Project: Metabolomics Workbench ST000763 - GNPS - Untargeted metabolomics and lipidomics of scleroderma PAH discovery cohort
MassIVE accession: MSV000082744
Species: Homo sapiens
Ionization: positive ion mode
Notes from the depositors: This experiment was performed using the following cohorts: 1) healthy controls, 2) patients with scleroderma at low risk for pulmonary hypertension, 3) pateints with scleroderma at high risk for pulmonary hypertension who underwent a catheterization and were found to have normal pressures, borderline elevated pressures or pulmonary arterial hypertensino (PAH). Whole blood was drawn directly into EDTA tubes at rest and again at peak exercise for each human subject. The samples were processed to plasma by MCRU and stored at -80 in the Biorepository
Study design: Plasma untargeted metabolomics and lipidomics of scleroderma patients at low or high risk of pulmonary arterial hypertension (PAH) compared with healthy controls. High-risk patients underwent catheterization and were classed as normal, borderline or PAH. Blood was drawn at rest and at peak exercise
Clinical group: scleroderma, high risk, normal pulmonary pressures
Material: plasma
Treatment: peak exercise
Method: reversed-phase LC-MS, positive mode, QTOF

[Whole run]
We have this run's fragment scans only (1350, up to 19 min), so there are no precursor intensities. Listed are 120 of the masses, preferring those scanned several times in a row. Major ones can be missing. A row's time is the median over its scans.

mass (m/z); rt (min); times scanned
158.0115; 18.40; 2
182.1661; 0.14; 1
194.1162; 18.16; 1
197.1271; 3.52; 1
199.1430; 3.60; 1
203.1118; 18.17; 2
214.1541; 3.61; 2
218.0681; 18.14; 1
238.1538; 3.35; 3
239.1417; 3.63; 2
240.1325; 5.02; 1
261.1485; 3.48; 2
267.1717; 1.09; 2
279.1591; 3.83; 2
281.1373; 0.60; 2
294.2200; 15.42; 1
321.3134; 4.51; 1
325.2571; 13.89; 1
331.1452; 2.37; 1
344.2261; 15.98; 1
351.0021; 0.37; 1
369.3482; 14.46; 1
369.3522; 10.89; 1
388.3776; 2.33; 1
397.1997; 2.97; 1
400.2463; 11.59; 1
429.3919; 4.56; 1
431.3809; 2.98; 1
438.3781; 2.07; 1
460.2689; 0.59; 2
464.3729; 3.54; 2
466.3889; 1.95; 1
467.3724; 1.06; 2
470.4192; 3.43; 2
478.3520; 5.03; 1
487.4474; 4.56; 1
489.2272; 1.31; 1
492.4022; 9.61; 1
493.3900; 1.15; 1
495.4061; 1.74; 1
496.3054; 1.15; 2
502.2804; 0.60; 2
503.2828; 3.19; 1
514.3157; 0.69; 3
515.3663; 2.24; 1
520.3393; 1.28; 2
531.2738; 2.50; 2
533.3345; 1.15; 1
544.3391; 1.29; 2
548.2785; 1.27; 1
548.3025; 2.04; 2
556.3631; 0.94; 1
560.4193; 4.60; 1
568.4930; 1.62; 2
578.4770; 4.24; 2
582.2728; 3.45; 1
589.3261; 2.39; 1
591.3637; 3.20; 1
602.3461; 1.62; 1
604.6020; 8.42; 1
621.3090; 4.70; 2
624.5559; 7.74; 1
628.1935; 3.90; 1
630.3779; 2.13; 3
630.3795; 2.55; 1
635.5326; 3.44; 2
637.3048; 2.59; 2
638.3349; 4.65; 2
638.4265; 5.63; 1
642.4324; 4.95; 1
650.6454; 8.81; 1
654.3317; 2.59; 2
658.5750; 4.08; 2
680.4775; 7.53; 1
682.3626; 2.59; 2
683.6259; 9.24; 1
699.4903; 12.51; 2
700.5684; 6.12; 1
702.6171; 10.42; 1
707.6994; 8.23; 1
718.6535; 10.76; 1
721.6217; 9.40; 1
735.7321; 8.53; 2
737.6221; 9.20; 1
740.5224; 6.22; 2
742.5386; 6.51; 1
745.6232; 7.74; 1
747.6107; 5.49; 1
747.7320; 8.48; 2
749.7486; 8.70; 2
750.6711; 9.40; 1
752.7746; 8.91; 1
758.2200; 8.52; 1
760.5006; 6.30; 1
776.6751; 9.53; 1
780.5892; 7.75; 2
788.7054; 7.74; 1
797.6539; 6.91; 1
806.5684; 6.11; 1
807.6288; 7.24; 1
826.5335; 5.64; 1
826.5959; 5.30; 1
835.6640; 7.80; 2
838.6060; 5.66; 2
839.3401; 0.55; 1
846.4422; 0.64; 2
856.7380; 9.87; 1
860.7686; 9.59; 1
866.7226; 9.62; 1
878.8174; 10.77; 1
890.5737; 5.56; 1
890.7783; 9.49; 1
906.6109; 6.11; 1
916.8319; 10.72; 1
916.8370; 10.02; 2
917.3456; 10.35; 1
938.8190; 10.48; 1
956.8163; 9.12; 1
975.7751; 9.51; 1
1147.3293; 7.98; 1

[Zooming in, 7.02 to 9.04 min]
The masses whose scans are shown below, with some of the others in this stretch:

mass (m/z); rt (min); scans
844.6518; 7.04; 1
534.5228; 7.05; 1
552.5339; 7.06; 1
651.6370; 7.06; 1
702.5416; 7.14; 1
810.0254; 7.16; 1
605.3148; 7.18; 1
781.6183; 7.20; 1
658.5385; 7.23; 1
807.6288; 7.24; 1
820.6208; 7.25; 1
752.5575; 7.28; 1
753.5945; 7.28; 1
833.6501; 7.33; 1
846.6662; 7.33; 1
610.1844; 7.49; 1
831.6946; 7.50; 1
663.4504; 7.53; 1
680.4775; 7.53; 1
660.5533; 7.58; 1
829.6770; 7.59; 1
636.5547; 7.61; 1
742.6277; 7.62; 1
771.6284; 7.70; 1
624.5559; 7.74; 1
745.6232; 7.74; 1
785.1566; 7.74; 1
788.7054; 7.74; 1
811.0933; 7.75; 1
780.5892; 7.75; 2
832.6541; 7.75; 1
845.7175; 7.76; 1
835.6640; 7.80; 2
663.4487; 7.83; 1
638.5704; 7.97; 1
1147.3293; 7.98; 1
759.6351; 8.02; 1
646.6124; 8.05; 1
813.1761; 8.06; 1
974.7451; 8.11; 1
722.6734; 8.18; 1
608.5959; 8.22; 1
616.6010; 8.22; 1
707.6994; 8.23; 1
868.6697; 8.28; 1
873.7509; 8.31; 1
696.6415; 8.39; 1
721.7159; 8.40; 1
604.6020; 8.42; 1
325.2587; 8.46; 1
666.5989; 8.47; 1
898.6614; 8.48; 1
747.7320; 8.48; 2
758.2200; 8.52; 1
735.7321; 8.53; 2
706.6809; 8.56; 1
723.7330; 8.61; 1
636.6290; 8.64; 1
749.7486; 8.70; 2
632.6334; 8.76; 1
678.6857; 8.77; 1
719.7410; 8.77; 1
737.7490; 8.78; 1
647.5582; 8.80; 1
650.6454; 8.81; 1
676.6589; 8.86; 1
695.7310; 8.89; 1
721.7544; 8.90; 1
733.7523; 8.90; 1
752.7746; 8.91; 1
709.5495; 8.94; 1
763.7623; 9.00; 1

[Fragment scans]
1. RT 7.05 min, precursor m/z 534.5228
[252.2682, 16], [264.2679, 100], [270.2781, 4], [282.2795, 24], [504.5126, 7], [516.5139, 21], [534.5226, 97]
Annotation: The ion is C35H68NO2+. Estimated probability 1.00. Likely class: Sphingolipids.
Peak assignments:
534.5226 precursor
516.5139 C35H66NO+ (loss of H2O)
504.5126 C34H66NO+ (loss of CH2O)
282.2795 C18H36NO+
264.2679 C18H34N+
252.2682 C17H34N+

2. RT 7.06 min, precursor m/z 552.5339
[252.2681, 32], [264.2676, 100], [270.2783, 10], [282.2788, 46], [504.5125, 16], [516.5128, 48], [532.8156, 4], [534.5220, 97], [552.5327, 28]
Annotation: Lipid: Cer 18:1;O2/17:0 (C35H69NO3, [M+H]+). Double-bond positions are not determined.
Peak assignments:
552.5327 precursor
534.5220 C35H68NO2+ (loss of H2O)
516.5128 C35H66NO+ (loss of 2 H2O)
504.5125 C34H66NO+ (loss of CH4O2)
282.2788 C18H36NO+
270.2783 C17H36NO+
264.2676 C18H34N+
252.2681 C17H34N+

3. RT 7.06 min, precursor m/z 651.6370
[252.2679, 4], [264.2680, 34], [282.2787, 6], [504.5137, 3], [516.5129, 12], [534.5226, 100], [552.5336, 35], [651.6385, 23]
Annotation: Lipid Cer 41:2;O2 (C41H79NO3, [M+NH4]+); chains and positions are not fixed. Estimated probability 0.91.
Peak assignments:
651.6385 precursor
552.5336 C35H70NO3+ (loss of C6H13N)
534.5226 C35H68NO2+ (loss of C6H15NO)
282.2787 C18H36NO+
264.2680 C18H34N+

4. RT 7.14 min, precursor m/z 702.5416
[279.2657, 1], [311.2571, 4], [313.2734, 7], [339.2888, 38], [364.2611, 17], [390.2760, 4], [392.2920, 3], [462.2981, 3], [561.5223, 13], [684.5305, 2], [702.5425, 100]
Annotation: Ion C39H77NO7P+, likely [M+H]+ of C39H76NO7P; structure open. Estimated probability 1.00. Likely class: Glycerophospholipids.
Peak assignments:
702.5425 precursor
684.5305 C39H75NO6P+ (loss of H2O)
561.5223 C37H69O3+ (loss of C2H8NO4P)
462.2981 C23H45NO6P+
392.2920 C20H43NO4P+
390.2760 C20H41NO4P+
339.2888 C21H39O3+
313.2734 C19H37O3+
311.2571 C19H35O3+

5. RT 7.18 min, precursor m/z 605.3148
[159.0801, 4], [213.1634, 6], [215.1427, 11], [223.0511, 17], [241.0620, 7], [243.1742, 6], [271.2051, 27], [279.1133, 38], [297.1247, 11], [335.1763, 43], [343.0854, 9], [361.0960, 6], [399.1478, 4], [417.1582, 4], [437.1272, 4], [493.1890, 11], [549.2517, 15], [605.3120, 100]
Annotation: Level 3: C33H50O6P2 | [M+H]+ | Bis (2,4-di-tert-butylphenyl) pentaerythritol diphosphite or isomer | CC(C)(C)c1ccc(OP2OCC3(CO2)COP(Oc2ccc(C(C)(C)C)cc2C(C)(C)C)OC3)c(C(C)(C)C)c1.
Peak assignments:
605.3120 precursor
271.2051 C19H27O+
243.1742 C17H23O+
223.0511 C11H12O3P+
215.1427 C15H19O+
213.1634 C16H21+
159.0801 C11H11O+

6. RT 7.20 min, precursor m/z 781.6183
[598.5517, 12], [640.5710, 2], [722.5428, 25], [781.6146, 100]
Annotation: Ion C43H87N2NaO6P+, likely [M+Na]+ of C43H87N2O6P; structure open. Estimated probability 0.90. Likely class: Sphingolipids.
Peak assignments:
781.6146 precursor
722.5428 C40H78NNaO6P+ (loss of C3H9N)

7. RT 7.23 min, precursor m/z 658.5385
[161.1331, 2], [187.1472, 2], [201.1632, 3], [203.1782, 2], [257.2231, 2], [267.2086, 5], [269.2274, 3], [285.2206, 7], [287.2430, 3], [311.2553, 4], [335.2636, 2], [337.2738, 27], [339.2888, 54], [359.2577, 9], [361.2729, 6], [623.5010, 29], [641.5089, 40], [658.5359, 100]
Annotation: Level 3: DG 38:6 | C41H68O5 | [M+NH4]+.
Peak assignments:
658.5359 precursor
641.5089 C41H69O5+ (loss of NH3)
623.5010 C41H67O4+ (loss of H2O + NH3)
361.2729 C23H37O3+
359.2577 C23H35O3+
339.2888 C21H39O3+
337.2738 C21H37O3+
285.2206 C20H29O+
269.2274 C20H29+
267.2086 C20H27+
201.1632 C15H21+

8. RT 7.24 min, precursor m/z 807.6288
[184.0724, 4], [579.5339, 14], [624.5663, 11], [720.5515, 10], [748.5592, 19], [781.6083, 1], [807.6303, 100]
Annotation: Lipid SM 40:2;O2 (C45H89N2O6P, [M+Na]+); chains and positions are not fixed. Estimated probability 0.97.
Peak assignments:
807.6303 precursor
748.5592 C42H80NNaO6P+ (loss of C3H9N)

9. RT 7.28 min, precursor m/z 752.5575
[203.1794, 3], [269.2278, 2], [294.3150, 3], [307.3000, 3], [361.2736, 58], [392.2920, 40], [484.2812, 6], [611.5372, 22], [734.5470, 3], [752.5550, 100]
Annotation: Lipid PE O-38:5 (C43H78NO7P, [M+H]+); chains and positions are not fixed. Estimated probability 0.99.
Peak assignments:
752.5550 precursor
734.5470 C43H77NO6P+ (loss of H2O)
611.5372 C41H71O3+ (loss of C2H8NO4P)
484.2812 C25H43NO6P+
361.2736 C23H37O3+
307.3000 C21H39O+
294.3150 C20H40N+
203.1794 C15H23+

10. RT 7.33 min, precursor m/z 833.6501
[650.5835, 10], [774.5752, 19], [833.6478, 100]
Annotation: Lipid SM 42:3;O2 (C47H91N2O6P, [M+Na]+); chains and positions are not fixed. Estimated probability 1.00.
Peak assignments:
833.6478 precursor
774.5752 C44H82NNaO6P+ (loss of C3H9N)

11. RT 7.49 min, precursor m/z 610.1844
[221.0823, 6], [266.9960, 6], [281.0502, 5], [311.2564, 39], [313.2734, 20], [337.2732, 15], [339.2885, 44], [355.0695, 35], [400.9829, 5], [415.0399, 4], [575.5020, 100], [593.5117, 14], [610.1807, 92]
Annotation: Reads as siloxane background ion. Estimated probability 0.95.

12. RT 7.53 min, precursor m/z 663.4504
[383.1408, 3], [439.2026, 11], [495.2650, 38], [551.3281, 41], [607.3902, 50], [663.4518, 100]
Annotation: Level 2: Tris(2,4-di-tert-butylphenyl)phosphate | C42H63O4P | [M+H]+ | CC(C)(C)c1ccc(OP(=O)(Oc2ccc(C(C)(C)C)cc2C(C)(C)C)Oc2ccc(C(C)(C)C)cc2C(C)(C)C)c(C(C)(C)C)c1. Compound class: Organic phosphoric acids and derivatives.
Peak assignments:
663.4518 precursor
607.3902 C38H56O4P+ (loss of C4H8)
551.3281 C34H48O4P+ (loss of C8H16)
495.2650 C30H40O4P+ (loss of C12H24)
439.2026 C26H32O4P+
383.1408 C22H24O4P+

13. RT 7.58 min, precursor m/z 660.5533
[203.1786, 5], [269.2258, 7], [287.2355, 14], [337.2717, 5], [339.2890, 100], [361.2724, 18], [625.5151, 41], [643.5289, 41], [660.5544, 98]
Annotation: Lipid: DG 18:1_20:4 (C41H70O5, [M+NH4]+).
Peak assignments:
660.5544 precursor
643.5289 C41H71O5+ (loss of NH3)
625.5151 C41H69O4+ (loss of H2O + NH3)
361.2724 C23H37O3+
339.2890 C21H39O3+
337.2717 C21H37O3+
287.2355 C20H31O+
269.2258 C20H29+
203.1786 C15H23+

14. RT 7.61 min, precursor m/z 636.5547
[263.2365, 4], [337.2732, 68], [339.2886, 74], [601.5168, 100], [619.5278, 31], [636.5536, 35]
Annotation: Fragments are those of a diacylglycerol. Mass fits DG 18:1_18:2, C39H70O5, as [M+NH4]+. Chain lengths come from the fragments; sn-positions and double-bond positions are open.
Peak assignments:
636.5536 precursor
619.5278 C39H71O5+ (loss of NH3)
601.5168 C39H69O4+ (loss of H2O + NH3)
339.2886 C21H39O3+
337.2732 C21H37O3+
263.2365 C18H31O+

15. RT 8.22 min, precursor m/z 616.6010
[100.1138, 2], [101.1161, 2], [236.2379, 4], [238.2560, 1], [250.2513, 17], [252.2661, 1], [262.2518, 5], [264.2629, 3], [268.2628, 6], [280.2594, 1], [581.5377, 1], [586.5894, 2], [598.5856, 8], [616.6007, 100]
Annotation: Tentatively the lipid Cer 41:2;O2 (C41H79NO3, [M+H-H2O]+). Estimated probability 0.65.
Peak assignments:
616.6007 precursor
586.5894 C40H76NO+ (loss of CH2O)
268.2628 C17H34NO+
262.2518 C18H32N+
250.2513 C17H32N+
236.2379 C16H30N+

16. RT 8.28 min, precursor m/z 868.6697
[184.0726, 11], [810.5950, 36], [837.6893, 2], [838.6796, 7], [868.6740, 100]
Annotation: Tentatively the lipid PC 40:0 (C48H96NO8P, [M+Na]+). Estimated probability 0.59.
Peak assignments:
868.6740 precursor
810.5950 C44H86NNaO8P+ (loss of C4H10)

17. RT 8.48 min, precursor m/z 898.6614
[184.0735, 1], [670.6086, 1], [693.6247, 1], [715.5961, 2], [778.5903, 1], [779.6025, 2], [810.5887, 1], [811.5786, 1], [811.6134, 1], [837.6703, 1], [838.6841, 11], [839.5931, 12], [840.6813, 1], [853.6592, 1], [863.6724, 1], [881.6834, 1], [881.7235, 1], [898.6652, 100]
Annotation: Ion C52H94NNaO7P+, likely [M+Na]+ of C52H94NO7P; structure open. Estimated probability 0.80. Likely class: Glycerophospholipids.
Peak assignments:
898.6652 precursor
839.5931 C49H85NaO7P+ (loss of C3H9N)
693.6247 C42H87NaO3P+

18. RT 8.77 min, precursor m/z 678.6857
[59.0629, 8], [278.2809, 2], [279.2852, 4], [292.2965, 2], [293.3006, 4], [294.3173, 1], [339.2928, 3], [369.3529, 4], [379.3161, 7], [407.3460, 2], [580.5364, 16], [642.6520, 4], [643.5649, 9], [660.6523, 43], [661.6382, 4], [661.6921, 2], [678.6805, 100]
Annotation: Reads as inorganic or metal-containing ion. A better scan would help confirm this. Estimated probability 0.74.

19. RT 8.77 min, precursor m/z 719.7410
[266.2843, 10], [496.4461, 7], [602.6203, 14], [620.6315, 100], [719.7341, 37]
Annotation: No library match. Candidate ion formulas, none certain: C47H95N2O2+ 0.29.

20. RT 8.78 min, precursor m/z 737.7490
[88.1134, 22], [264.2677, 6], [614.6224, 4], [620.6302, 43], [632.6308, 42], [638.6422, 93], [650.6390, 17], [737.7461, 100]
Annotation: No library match. Candidate ion formulas, none certain: C47H97N2O3+ 0.32.

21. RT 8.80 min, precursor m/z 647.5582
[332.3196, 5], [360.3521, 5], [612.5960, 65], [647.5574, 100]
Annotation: Tentative composition C39H76NaO5+.

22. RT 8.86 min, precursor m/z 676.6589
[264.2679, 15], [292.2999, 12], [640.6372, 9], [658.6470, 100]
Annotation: Tentatively the lipid Cer 44:2;O2 (C44H85NO3, [M+H]+). Estimated probability 0.99.
Peak assignments:
658.6470 C44H84NO2+ (loss of H2O)
640.6372 C44H82NO+ (loss of 2 H2O)
292.2999 C20H38N+
264.2679 C18H34N+

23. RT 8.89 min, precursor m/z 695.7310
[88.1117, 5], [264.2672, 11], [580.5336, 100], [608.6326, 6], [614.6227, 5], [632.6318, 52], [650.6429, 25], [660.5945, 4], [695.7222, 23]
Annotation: Reads as inorganic or metal-containing ion. Estimated probability 0.80.

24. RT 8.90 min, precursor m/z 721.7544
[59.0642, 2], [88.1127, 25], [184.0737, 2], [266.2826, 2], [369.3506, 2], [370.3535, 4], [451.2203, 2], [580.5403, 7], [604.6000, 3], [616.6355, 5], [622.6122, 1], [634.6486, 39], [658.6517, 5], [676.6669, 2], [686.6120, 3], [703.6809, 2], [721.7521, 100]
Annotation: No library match. Candidate ion formulas, none certain: C47H97N2O2+ 0.33. Fragments with one fitting formula: 88.1127 C5H14N+.

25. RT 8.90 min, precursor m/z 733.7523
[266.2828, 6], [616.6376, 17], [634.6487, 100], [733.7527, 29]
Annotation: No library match. Candidate ion formulas, none certain: C48H97N2O2+ 0.36.

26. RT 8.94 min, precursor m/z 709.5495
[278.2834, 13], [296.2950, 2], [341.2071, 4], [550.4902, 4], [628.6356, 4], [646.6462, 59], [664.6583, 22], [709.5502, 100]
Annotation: Tentative composition C47H74NaO3+. This ion alone may not settle the call.

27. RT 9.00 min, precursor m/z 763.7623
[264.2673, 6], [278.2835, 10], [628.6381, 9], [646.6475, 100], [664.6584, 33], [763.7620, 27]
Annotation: Ion C49H99N2O3+, likely [M+NH4]+ of C49H95NO3; structure open. Estimated probability 0.75.
Peak assignments:
763.7620 precursor
664.6584 C43H86NO3+ (loss of C6H13N)
646.6475 C43H84NO2+ (loss of C6H15NO)
278.2835 C19H36N+
264.2673 C18H34N+

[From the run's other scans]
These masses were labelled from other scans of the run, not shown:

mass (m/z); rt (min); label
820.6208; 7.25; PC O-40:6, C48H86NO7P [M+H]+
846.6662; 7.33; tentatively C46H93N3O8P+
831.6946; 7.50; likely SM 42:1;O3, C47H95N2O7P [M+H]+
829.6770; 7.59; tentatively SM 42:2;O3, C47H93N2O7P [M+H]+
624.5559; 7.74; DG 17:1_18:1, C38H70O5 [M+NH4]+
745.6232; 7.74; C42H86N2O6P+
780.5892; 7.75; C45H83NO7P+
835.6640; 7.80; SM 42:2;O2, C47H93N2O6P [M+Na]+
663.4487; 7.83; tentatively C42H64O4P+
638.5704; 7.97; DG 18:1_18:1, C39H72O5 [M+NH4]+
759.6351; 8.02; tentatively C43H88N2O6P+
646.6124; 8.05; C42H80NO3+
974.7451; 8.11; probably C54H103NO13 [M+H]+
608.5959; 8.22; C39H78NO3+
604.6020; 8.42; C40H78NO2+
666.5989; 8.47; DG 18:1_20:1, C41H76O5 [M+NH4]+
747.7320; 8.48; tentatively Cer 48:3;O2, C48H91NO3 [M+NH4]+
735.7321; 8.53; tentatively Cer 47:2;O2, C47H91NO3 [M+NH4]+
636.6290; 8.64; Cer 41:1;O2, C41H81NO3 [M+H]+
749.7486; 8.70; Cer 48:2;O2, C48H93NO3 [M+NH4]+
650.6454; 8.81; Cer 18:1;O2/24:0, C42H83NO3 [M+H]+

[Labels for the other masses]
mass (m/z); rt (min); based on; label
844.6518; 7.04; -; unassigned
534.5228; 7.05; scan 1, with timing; probably [M+H-H2O]+ of the molecule that gives 552.5339 (Cer 18:1;O2/17:0)
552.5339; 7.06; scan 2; Cer 18:1;O2/17:0, C35H69NO3 [M+H]+
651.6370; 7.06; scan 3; Cer 41:2;O2, C41H79NO3 [M+NH4]+
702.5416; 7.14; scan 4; probably C39H76NO7P [M+H]+
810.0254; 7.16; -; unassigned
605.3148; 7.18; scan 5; tentatively Bis (2,4-di-tert-butylphenyl) pentaerythritol diphosphite or an isomer, C33H50O6P2 [M+H]+, usually a lab contaminant
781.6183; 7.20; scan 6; probably C43H87N2O6P [M+Na]+
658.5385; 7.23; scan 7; DG 38:6, C41H68O5 [M+NH4]+
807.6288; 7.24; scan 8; SM 40:2;O2, C45H89N2O6P [M+Na]+
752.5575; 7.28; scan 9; PE O-38:5, C43H78NO7P [M+H]+
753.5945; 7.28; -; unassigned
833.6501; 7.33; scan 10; SM 42:3;O2, C47H91N2O6P [M+Na]+
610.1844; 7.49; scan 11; probably a siloxane background ion
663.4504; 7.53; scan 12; putatively Tris(2,4-di-tert-butylphenyl)phosphate, C42H63O4P [M+H]+, usually a lab contaminant
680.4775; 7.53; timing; probably [M+NH4]+ of the molecule that gives 663.4504 (putatively Tris(2,4-di-tert-butylphenyl)phosphate), usually a lab contaminant
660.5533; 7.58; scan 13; DG 18:1_20:4, C41H70O5 [M+NH4]+
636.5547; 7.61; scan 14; DG 18:1_18:2, C39H70O5 [M+NH4]+
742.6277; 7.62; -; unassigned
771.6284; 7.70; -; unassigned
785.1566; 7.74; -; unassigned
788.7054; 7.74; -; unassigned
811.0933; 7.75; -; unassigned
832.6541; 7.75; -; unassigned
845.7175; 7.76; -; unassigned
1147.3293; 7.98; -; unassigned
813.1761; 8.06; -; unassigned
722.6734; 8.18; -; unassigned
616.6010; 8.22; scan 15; tentatively Cer 41:2;O2, C41H79NO3 [M+H-H2O]+
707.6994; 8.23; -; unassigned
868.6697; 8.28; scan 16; tentatively PC 40:0, C48H96NO8P [M+Na]+
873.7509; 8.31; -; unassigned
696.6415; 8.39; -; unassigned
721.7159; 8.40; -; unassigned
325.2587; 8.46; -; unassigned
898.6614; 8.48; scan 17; probably C52H94NO7P [M+Na]+
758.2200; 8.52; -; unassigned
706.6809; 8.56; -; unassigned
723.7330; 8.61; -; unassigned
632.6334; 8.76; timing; probably [M+H-H2O]+ of the molecule that gives 650.6454 (Cer 18:1;O2/24:0)
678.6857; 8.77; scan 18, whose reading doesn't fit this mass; unassigned
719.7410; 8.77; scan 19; unassigned
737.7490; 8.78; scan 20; unassigned
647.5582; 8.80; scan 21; tentatively C39H76NaO5+
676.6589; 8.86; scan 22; tentatively Cer 44:2;O2, C44H85NO3 [M+H]+
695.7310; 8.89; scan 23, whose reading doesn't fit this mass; unassigned
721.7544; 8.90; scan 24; unassigned
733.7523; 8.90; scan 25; unassigned
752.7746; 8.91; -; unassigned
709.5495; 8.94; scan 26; tentatively C47H74NaO3+
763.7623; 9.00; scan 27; probably C49H95NO3 [M+NH4]+

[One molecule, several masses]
- At 7.06 min, 2 masses probably come from one molecule, Cer 18:1;O2/17:0 (C35H69NO3): 552.5339 [M+H]+ and 534.5228 [M+H-H2O]+.
- At 7.53 min, 2 masses probably come from one molecule, putatively Tris(2,4-di-tert-butylphenyl)phosphate (C42H63O4P), usually a lab contaminant: 663.4504 [M+H]+ and 680.4775 [M+NH4]+.
- At 8.81 min, 2 masses probably come from one molecule, Cer 18:1;O2/24:0 (C42H83NO3): 650.6454 [M+H]+ and 632.6334 [M+H-H2O]+.